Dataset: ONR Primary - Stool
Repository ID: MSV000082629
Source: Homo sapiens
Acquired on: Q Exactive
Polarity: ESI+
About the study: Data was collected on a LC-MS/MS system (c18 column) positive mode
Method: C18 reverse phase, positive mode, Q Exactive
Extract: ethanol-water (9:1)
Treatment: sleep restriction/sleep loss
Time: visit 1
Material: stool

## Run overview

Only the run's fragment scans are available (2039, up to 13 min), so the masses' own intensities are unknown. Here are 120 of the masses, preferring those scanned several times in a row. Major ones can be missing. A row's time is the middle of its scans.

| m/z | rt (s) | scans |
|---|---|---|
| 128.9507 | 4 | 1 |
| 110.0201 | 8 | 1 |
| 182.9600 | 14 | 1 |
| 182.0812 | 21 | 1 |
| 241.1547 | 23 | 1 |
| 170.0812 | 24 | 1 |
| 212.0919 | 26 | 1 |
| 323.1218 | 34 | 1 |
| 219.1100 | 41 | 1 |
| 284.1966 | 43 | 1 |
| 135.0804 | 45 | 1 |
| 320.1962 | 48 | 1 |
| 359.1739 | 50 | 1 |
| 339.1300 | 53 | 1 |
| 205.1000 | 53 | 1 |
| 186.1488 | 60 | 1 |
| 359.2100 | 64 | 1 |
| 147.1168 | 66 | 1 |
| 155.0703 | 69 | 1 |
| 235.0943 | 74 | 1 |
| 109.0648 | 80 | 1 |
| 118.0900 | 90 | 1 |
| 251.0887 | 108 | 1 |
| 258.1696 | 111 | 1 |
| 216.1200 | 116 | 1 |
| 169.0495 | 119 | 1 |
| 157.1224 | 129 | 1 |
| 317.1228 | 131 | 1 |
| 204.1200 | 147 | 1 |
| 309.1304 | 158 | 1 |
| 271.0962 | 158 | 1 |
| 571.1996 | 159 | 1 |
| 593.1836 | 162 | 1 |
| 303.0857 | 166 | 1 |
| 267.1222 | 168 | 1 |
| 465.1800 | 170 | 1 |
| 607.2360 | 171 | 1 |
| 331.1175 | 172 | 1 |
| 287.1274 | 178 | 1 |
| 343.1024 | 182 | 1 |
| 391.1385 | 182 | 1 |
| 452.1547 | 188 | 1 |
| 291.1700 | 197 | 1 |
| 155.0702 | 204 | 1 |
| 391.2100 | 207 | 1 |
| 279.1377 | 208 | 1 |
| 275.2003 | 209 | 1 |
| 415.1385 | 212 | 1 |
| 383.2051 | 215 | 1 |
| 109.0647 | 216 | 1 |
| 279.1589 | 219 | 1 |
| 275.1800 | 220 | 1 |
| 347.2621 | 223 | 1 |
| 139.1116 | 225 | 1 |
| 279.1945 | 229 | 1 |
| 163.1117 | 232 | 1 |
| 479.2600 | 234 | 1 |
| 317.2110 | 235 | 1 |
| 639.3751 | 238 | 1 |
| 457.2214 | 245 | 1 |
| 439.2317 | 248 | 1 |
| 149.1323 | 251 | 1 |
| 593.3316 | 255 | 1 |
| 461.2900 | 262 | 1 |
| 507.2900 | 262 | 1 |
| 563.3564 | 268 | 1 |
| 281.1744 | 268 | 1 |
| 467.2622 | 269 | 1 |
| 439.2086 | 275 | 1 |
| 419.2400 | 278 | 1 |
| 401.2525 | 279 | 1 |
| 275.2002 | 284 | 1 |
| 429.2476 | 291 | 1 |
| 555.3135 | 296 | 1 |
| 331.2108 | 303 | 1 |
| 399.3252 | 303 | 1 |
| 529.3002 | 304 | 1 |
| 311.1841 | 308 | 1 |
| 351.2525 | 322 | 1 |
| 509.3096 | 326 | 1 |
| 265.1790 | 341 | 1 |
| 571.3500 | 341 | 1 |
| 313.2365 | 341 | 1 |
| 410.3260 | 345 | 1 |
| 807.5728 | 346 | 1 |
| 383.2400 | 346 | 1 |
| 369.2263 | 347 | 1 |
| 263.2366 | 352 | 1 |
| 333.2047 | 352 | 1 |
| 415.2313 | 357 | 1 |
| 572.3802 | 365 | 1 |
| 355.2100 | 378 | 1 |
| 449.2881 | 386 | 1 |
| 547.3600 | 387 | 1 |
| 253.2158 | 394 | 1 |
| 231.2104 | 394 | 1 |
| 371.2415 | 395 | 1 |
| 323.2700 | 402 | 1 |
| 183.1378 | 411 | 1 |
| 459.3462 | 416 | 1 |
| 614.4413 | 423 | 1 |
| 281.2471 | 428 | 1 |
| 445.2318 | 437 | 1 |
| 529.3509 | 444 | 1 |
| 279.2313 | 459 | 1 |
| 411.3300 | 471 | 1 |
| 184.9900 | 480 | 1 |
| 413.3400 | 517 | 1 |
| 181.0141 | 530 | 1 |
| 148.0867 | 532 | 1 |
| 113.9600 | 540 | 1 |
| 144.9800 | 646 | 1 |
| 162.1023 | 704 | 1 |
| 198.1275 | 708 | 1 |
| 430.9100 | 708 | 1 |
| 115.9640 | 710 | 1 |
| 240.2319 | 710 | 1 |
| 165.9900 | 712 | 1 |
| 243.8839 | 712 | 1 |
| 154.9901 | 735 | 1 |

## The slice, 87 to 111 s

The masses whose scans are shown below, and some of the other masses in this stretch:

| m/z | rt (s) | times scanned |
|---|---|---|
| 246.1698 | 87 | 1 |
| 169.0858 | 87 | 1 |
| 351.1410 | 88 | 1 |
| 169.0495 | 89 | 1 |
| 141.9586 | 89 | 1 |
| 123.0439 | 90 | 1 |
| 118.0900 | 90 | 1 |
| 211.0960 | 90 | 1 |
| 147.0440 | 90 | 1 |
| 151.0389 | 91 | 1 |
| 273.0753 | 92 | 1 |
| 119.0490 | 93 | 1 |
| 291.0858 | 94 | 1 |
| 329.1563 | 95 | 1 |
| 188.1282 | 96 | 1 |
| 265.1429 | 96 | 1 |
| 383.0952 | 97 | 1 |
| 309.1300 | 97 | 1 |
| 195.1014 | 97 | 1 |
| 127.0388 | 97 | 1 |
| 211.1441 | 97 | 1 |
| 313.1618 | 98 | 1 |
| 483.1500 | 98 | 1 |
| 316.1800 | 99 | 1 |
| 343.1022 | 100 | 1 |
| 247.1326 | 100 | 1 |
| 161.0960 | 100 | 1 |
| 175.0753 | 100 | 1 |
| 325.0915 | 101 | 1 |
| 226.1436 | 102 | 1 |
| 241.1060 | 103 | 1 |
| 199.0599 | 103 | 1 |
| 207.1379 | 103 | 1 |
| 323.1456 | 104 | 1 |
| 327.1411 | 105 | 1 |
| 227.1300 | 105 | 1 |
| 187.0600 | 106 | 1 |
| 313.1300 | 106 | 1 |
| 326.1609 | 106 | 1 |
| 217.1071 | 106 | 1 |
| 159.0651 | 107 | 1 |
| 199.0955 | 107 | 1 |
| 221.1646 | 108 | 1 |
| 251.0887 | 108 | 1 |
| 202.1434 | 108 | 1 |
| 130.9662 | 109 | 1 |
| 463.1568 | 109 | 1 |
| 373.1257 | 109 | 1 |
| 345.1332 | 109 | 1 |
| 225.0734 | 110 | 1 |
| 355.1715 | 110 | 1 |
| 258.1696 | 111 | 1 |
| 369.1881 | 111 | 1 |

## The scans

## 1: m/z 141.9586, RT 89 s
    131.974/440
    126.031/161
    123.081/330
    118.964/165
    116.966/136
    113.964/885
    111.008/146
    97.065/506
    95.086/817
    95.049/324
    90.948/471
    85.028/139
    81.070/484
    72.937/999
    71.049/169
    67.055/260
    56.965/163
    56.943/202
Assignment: Probably not a sample metabolite as such: iron adduct ion, FeC3H4NO2+.

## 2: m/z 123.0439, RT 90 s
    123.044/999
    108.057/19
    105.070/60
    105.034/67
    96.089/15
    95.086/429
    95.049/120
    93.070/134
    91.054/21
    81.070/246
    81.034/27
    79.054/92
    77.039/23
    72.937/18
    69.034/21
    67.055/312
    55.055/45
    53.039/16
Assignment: Likely formula C7H6O2 ([M+H]+, ion C7H7O2+).

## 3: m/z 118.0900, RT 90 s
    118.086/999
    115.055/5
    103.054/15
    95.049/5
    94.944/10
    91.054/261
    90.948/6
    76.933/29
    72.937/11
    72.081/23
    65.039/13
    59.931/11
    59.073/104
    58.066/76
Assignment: No annotation.

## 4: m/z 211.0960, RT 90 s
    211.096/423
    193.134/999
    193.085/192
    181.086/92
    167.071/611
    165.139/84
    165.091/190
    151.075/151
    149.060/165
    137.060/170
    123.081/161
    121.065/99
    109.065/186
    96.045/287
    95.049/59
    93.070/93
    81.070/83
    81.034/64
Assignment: Likely formula C11H14O4 ([M+H]+, ion C11H15O4+).
Annotated peaks: 211.096: C11H15O4+ (precursor); 193.085: C11H13O3+ (loss of H2O); 181.086: C10H13O3+ (loss of CH2O); 167.071: C9H11O3+ (loss of C2H4O); 165.091: C10H13O2+ (loss of CH2O2); 151.075: C9H11O2+ (loss of C2H4O2); 149.060: C9H9O2+ (loss of C2H6O2); 137.060: C8H9O2+ (loss of C3H6O2); 121.065: C8H9O+ (loss of C3H6O3); 109.065: C7H9O+ (loss of C4H6O3); 95.049: C6H7O+ (loss of C5H8O3); 93.070: C7H9+ (loss of C4H6O4); 81.070: C6H9+ (loss of C5H6O4); 81.034: C5H5O+ (loss of C6H10O3)

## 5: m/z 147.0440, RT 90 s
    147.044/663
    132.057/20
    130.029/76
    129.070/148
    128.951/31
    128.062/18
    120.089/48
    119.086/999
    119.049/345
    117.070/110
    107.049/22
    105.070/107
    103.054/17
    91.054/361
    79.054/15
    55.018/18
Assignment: The ion is C9H7O2+.

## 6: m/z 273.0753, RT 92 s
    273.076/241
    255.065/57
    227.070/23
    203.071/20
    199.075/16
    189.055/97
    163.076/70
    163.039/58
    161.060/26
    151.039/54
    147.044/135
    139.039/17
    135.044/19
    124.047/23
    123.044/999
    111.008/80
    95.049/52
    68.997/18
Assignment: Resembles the [M+H]+ spectrum of Melilitocarpan B (COc1ccc2c(c1O)OCC1c3ccc(O)cc3OC21, m/z 287.0914); the precursor differs by -CH2. So [M+H]+ of C15H12O5. Treat the relationship as a lead only.
Annotated peaks: 273.076: C15H13O5+ (precursor); 255.065: C15H11O4+ (loss of H2O); 227.070: C14H11O3+ (loss of CH2O2); 199.075: C13H11O2+ (loss of C2H2O3); 163.039: C9H7O3+ (loss of C6H6O2); 147.044: C9H7O2+ (loss of C6H6O3); 139.039: C7H7O3+ (loss of C8H6O2); 135.044: C8H7O2+ (loss of C7H6O3); 123.044: C7H7O2+ (loss of C8H6O3); 95.049: C6H7O+ (loss of C9H6O4)

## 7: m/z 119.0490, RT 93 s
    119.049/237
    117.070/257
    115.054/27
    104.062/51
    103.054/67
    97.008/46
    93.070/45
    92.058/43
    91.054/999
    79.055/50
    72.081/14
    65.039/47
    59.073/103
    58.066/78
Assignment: The ion is C8H7O+.
Chance of each structure: Phenylacetic acid, O=C(O)Cc1ccccc1 as [M+H-H2O]+ (0.18); Benzofuran, c1ccc2occc2c1 as [M+H]+ (0.07); 2-[(E)-but-1-en-3-ynyl]furan, C#CC=Cc1ccco1 as [M+H]+ (0.04); something else (0.71)
Annotated peaks: 119.049: C8H7O+ (precursor); 91.054: C7H7+ (loss of CO); 65.039: C5H5+ (loss of C3H2O)

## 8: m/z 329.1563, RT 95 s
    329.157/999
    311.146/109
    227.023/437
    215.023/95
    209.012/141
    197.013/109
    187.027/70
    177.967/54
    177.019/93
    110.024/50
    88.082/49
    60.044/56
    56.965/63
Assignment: Mass differences fit H2O to 311.146. Fragments with one fitting formula: 110.024 C5H4NO2+, 60.044 C2H6NO+.

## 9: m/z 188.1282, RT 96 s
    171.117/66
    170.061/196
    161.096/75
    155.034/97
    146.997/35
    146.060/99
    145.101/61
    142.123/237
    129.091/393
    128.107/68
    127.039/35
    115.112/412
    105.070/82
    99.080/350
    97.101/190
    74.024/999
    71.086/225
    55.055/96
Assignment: Tentatively 2-amino-4-oxononanoic acid, CCCCCC(=O)CC(N)C(=O)O (C9H17NO3, [M+H]+). Likely class: Carboxylic acids and derivatives.
Chance of each structure for C9H17NO3 [M+H]+: 2-amino-4-oxononanoic acid, CCCCCC(=O)CC(N)C(=O)O (0.65); something else (0.35)
Annotated peaks: 142.123: C8H16NO+ (loss of CH2O2); 129.091: C7H13O2+ (loss of C2H5NO); 128.107: C7H14NO+ (loss of C2H4O2); 115.112: C7H15O+ (loss of C2H3NO2); 105.070: C8H9+; 99.080: C6H11O+ (loss of C3H7NO2); 97.101: C7H13+ (loss of C2H5NO3); 74.024: C2H4NO2+ (loss of C7H14O); 71.086: C5H11+ (loss of C4H7NO3); 55.055: C4H7+ (loss of C5H11NO3)

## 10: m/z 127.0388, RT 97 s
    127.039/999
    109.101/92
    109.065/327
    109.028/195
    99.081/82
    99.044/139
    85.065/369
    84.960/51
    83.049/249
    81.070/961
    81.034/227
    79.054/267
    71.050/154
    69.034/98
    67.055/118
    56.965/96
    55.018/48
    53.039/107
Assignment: The ion is C6H7O3+.

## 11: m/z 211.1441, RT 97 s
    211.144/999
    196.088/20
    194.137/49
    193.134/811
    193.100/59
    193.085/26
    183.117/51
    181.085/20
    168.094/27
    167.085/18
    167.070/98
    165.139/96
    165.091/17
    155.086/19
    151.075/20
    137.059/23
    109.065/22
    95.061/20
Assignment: Likely formula C11H18N2O2 ([M+H]+, ion C11H19N2O2+). A better scan would help confirm this.
Chance of each structure for C11H18N2O2 [M+H]+: 8-(1H-imidazol-5-yl)octanoic acid, O=C(O)CCCCCCCc1cnc[nH]1 (0.34); something else (0.66)
Annotated peaks: 211.144: C11H19N2O2+ (precursor); 193.134: C11H17N2O+ (loss of H2O); 165.139: C10H17N2+ (loss of CH2O2)

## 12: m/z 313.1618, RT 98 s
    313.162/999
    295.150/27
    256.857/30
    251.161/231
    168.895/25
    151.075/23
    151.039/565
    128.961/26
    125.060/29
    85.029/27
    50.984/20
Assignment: Likely formula C14H26O6 ([M+Na]+, ion C14H26NaO6+).
Annotated peaks: 313.162: C14H26NaO6+ (precursor); 251.161: C13H24NaO3+ (loss of CH2O3); 151.075: C9H11O2+; 151.039: C8H7O3+; 125.060: C7H9O2+; 85.029: C4H5O2+

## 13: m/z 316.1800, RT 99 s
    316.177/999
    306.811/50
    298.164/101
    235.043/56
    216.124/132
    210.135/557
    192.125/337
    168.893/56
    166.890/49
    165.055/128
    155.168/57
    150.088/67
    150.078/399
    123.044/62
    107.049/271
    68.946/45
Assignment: Fragments with one fitting formula: 123.044 C7H7O2+, 107.049 C7H7O+.

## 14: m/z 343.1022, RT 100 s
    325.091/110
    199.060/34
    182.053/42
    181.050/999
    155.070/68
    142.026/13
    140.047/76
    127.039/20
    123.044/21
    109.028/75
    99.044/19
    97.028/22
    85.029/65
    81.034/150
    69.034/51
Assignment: Tentatively COc1cc(C(=O)OCC2OC(O)C(O)C(O)C2O)cc(OC)c1O or a related isomer (C15H20O10, [M+H-H2O]+). Likely class: Tannins.
Annotated peaks: 325.091: C15H17O8+ (loss of H2O); 181.050: C9H9O4+ (loss of C6H10O5); 155.070: C8H11O3+ (loss of C7H8O6); 109.028: C6H5O2+; 85.029: C4H5O2+; 81.034: C5H5O+; 69.034: C4H5O+

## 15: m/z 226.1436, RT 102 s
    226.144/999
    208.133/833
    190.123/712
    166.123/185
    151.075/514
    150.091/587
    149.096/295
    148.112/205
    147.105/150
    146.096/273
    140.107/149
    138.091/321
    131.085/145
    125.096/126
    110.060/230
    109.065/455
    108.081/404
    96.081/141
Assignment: Likely formula C12H19NO3 ([M+H]+, ion C12H20NO3+).
Annotated peaks: 226.144: C12H20NO3+ (precursor); 208.133: C12H18NO2+ (loss of H2O); 190.123: C12H16NO+ (loss of 2 H2O); 166.123: C10H16NO+ (loss of C2H4O2); 151.075: C9H11O2+ (loss of C3H9NO); 150.091: C9H12NO+ (loss of C3H8O2); 148.112: C10H14N+ (loss of C2H6O3); 147.105: C10H13N+•; 146.096: C10H12N+; 140.107: C8H14NO+ (loss of C4H6O2); 138.091: C8H12NO+ (loss of C4H8O2); 131.085: C10H11+; 110.060: C6H8NO+ (loss of C6H12O2); 109.065: C7H9O+ (loss of C5H11NO2); 108.081: C7H10N+ (loss of C5H10O3); 96.081: C6H10N+ (loss of C6H10O3)

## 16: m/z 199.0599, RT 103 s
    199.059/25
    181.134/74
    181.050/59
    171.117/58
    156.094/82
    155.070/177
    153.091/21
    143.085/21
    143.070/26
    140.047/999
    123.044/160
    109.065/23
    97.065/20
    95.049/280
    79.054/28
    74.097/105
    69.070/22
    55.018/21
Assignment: [M+H]+ of C9H10O5, probably Syringic acid, COc1cc(C(=O)O)cc(OC)c1O. Likely class: Benzene and substituted derivatives.
Chance of each structure for C9H10O5 [M+H]+: Syringic acid, COc1cc(C(=O)O)cc(OC)c1O (0.79); something else (0.21)
Annotated peaks: 199.059: C9H11O5+ (precursor); 181.050: C9H9O4+ (loss of H2O); 155.070: C8H11O3+ (loss of CO2); 140.047: C7H8O3+•; 123.044: C7H7O2+ (loss of C2H4O3); 95.049: C6H7O+ (loss of C3H4O4)

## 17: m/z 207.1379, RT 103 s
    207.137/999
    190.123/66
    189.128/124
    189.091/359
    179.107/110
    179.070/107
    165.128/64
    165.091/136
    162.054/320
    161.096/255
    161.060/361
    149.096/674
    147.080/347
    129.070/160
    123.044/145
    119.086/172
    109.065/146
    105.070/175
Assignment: Likely formula C13H18O2 ([M+H]+, ion C13H19O2+).
Annotated peaks: 207.137: C13H19O2+ (precursor); 189.128: C13H17O+ (loss of H2O); 179.107: C11H15O2+ (loss of C2H4); 165.128: C11H17O+ (loss of C2H2O); 165.091: C10H13O2+ (loss of C3H6); 161.096: C11H13O+ (loss of C2H6O); 147.080: C10H11O+ (loss of C3H8O); 129.070: C10H9+; 123.044: C7H7O2+ (loss of C6H12); 119.086: C9H11+ (loss of C4H8O2); 109.065: C7H9O+ (loss of C6H10O); 105.070: C8H9+ (loss of C5H10O2)

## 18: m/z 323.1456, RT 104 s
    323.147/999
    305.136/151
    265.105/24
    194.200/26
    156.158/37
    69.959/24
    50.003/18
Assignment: Ion formula probably C15H24NaO6+.
Annotated peaks: 323.147: C15H24NaO6+ (precursor); 305.136: C15H22NaO5+ (loss of H2O); 265.105: C12H18NaO5+ (loss of C3H6O)

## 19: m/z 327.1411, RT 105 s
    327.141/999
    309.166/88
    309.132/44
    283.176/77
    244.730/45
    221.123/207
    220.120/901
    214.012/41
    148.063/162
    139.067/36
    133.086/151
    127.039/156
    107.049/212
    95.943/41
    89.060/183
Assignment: Ion formula probably C14H24NaO7+. This spectrum alone may not be enough to confirm it.

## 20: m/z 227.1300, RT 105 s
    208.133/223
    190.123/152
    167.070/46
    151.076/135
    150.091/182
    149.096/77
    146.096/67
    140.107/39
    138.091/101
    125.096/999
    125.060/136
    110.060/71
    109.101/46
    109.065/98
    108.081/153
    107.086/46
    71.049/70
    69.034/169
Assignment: Fragments with one fitting formula: 146.096 C10H12N+, 108.081 C7H10N+, 69.034 C4H5O+.

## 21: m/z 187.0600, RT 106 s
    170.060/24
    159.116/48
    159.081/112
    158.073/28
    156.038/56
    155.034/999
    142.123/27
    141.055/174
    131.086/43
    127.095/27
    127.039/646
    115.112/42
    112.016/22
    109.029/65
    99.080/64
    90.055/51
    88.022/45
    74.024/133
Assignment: Likely formula C8H10O5 ([M+H]+, ion C8H11O5+). A better scan would help confirm this.
Annotated peaks: 155.034: C7H7O4+ (loss of CH4O); 141.055: C7H9O3+ (loss of CH2O2); 127.039: C6H7O3+ (loss of C2H4O2); 109.029: C6H5O2+ (loss of C2H6O3); 99.080: C6H11O+ (loss of C2O4)

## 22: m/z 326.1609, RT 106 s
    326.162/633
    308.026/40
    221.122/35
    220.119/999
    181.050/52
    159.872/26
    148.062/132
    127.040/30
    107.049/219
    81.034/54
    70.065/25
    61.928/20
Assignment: Ion formula probably C17H20N5O2+.
Chance of each structure for C17H19N5O2 [M+H]+: 4-[[[9-(oxan-2-yl)purin-6-yl]amino]methyl]phenol, Oc1ccc(CNc2ncnc3c2ncn3C2CCCCO2)cc1 (0.43); 2-[[[9-(oxan-2-yl)purin-6-yl]amino]methyl]phenol, Oc1ccccc1CNc1ncnc2c1ncn2C1CCCCO1 (0.03); something else (0.54)
Annotated peaks: 326.162: C17H20N5O2+ (precursor); 220.119: C10H14N5O+ (loss of C7H6O); 148.062: C6H6N5+ (loss of C11H14O2); 107.049: C7H7O+; 81.034: C5H5O+

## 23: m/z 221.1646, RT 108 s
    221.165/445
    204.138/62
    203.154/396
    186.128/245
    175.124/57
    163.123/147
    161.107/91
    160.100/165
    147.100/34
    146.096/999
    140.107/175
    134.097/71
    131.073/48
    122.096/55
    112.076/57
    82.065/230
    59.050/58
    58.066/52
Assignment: Likely formula C13H20N2O ([M+H]+, ion C13H21N2O+).
Annotated peaks: 221.165: C13H21N2O+ (precursor); 204.138: C13H18NO+ (loss of NH3); 203.154: C13H19N2+ (loss of H2O); 186.128: C13H16N+ (loss of H2O + NH3); 175.124: C11H15N2+ (loss of C2H6O); 163.123: C10H15N2+ (loss of C3H6O); 161.107: C10H13N2+ (loss of C3H8O); 160.100: C10H12N2+•; 146.096: C10H12N+ (loss of C3H9NO); 140.107: C8H14NO+ (loss of C5H7N); 134.097: C9H12N+ (loss of C4H9NO); 122.096: C8H12N+ (loss of C5H9NO); 112.076: C6H10NO+ (loss of C7H11N); 82.065: C5H8N+ (loss of C8H13NO); 59.050: C3H7O+ (loss of C10H14N2); 58.066: C3H8N+ (loss of C10H13NO)

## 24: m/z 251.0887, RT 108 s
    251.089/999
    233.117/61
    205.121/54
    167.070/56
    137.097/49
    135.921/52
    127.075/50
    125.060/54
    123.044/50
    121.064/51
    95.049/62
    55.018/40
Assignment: The ion is C11H16NaO5+. This ion alone may not settle the call.
Annotated peaks: 251.089: C11H16NaO5+ (precursor); 167.070: C9H11O3+ (loss of C2H5NaO2); 137.097: C9H13O+ (loss of C2H3NaO4); 127.075: C7H11O2+ (loss of C4H5NaO3); 125.060: C7H9O2+ (loss of C4H7NaO3); 123.044: C7H7O2+ (loss of C4H9NaO3); 121.064: C8H9O+ (loss of C3H7NaO4); 95.049: C6H7O+ (loss of C5H9NaO4); 55.018: C3H3O+ (loss of C8H13NaO4)

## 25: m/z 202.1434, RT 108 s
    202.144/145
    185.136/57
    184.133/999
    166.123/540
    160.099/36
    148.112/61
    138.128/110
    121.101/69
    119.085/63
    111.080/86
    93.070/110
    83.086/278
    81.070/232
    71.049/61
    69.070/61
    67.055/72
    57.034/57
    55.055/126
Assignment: Likely formula C10H19NO3 ([M+H]+, ion C10H20NO3+).
Chance of each structure for C10H19NO3 [M+H]+: 10-amino-9-oxodecanoic acid, NCC(=O)CCCCCCCC(=O)O (0.10); something else (0.90)
Annotated peaks: 202.144: C10H20NO3+ (precursor); 184.133: C10H18NO2+ (loss of H2O); 166.123: C10H16NO+ (loss of 2 H2O); 148.112: C10H14N+ (loss of 3 H2O); 138.128: C9H16N+ (loss of CH2O2 + H2O); 119.085: C9H11+; 111.080: C7H11O+ (loss of C3H9NO2); 93.070: C7H9+; 83.086: C6H11+ (loss of C4H9NO3); 81.070: C6H9+ (loss of C4H11NO3); 71.049: C4H7O+ (loss of C6H13NO2); 69.070: C5H9+ (loss of C5H11NO3); 67.055: C5H7+ (loss of C5H13NO3); 57.034: C3H5O+ (loss of C7H15NO2); 55.055: C4H7+ (loss of C6H13NO3)

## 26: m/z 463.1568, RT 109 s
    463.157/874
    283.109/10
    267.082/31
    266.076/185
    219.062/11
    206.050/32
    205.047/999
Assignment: Likely formula C21H28O10 ([M+Na]+, ion C21H28NaO10+).
Chance of each structure for C21H28O10 [M+Na]+: COc1cc(C(O)C(CO)Oc2c(OC)cc(C(O)C(O)CO)cc2OC)ccc1O (0.39); something else (0.61)
Annotated peaks: 463.157: C21H28NaO10+ (precursor); 266.076: C11H15NaO6+•; 205.047: C9H10NaO4+

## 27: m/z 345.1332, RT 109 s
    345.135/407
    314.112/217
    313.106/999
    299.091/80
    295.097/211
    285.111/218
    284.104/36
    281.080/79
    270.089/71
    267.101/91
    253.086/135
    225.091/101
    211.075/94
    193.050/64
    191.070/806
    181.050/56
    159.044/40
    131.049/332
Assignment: The ion is C19H21O6+.
Annotated peaks: 345.135: C19H21O6+ (precursor); 313.106: C18H17O5+ (loss of CH4O); 299.091: C17H15O5+ (loss of C2H6O); 295.097: C18H15O4+; 281.080: C17H13O4+; 267.101: C17H15O3+ (loss of C2H6O3); 253.086: C16H13O3+ (loss of C3H8O3); 225.091: C15H13O2+ (loss of C4H8O4); 211.075: C14H11O2+ (loss of C5H10O4); 193.050: C10H9O4+ (loss of C9H12O2); 191.070: C11H11O3+ (loss of C8H10O3); 181.050: C9H9O4+ (loss of C10H12O2); 159.044: C10H7O2+ (loss of C9H14O4); 131.049: C9H7O+

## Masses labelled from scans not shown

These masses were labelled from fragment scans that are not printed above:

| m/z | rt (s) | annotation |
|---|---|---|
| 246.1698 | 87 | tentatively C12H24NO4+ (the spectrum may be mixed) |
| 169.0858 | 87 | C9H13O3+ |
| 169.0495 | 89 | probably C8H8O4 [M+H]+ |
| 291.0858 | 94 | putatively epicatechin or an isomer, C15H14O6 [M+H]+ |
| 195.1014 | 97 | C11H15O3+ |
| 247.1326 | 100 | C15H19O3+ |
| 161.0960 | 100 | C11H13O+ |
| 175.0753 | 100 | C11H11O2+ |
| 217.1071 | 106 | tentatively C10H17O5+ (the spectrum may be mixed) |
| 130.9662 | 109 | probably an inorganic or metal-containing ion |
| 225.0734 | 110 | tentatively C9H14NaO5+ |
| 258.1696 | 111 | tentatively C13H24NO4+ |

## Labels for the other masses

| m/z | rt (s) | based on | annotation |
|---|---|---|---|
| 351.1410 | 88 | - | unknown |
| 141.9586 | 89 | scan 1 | probably an iron adduct ion |
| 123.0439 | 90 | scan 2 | probably C7H6O2 [M+H]+ |
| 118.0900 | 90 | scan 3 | unknown |
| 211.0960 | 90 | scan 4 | probably C11H14O4 [M+H]+ |
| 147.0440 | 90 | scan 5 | probably C9H7O2+ |
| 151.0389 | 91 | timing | probably [M+H-H2O]+ of the molecule that gives 169.0495 (C8H8O4) |
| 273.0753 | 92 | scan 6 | probably C15H12O5 [M+H]+ |
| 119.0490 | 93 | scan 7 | C8H7O+ |
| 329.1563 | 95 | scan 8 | unknown |
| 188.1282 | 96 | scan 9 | tentatively 2-amino-4-oxononanoic acid, C9H17NO3 [M+H]+ |
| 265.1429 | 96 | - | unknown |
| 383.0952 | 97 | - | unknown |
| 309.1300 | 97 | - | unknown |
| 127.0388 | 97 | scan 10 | probably C6H7O3+ |
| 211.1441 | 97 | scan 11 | probably C11H18N2O2 [M+H]+ |
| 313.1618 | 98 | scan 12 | probably C14H26O6 [M+Na]+ |
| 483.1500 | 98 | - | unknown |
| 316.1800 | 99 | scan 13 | unknown |
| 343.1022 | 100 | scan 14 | tentatively COc1cc(C(=O)OCC2OC(O)C(O)C(O)C2O)cc(OC)c1O or an isomer, C15H20O10 [M+H-H2O]+ |
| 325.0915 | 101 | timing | probably [M+H-2H2O]+ of the molecule that gives 343.1022 (tentatively COc1cc(C(=O)OCC2OC(O)C(O)C(O)C2O)cc(OC)c1O or an isomer) |
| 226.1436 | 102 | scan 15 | probably C12H19NO3 [M+H]+ |
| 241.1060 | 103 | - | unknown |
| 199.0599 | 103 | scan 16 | likely Syringic acid, C9H10O5 [M+H]+ |
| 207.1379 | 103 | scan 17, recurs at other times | probably C13H18O2 [M+H]+ (perhaps background, or a peak's tail) |
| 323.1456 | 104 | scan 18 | tentatively C15H24NaO6+ |
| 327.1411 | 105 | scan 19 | tentatively C14H24NaO7+ |
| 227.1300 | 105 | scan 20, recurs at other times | unknown (perhaps background, or a peak's tail) |
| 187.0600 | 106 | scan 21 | probably C8H10O5 [M+H]+ |
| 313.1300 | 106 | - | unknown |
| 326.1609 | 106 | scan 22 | tentatively C17H20N5O2+ |
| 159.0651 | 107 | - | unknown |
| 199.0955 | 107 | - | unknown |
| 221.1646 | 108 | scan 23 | probably C13H20N2O [M+H]+ |
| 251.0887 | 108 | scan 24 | probably C11H16NaO5+ |
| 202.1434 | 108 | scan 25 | probably C10H19NO3 [M+H]+ |
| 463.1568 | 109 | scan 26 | probably C21H28O10 [M+Na]+ |
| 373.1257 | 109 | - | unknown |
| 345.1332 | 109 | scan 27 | C19H21O6+ |
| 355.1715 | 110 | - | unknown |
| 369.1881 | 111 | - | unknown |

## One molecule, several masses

- At 89 s, 2 masses probably come from one molecule, C8H8O4: 169.0495 [M+H]+ and 151.0389 [M+H-H2O]+.
- At 100 s, 2 masses probably come from one molecule, tentatively COc1cc(C(=O)OCC2OC(O)C(O)C(O)C2O)cc(OC)c1O or an isomer (C15H20O10): 343.1022 [M+H-H2O]+ and 325.0915 [M+H-2H2O]+.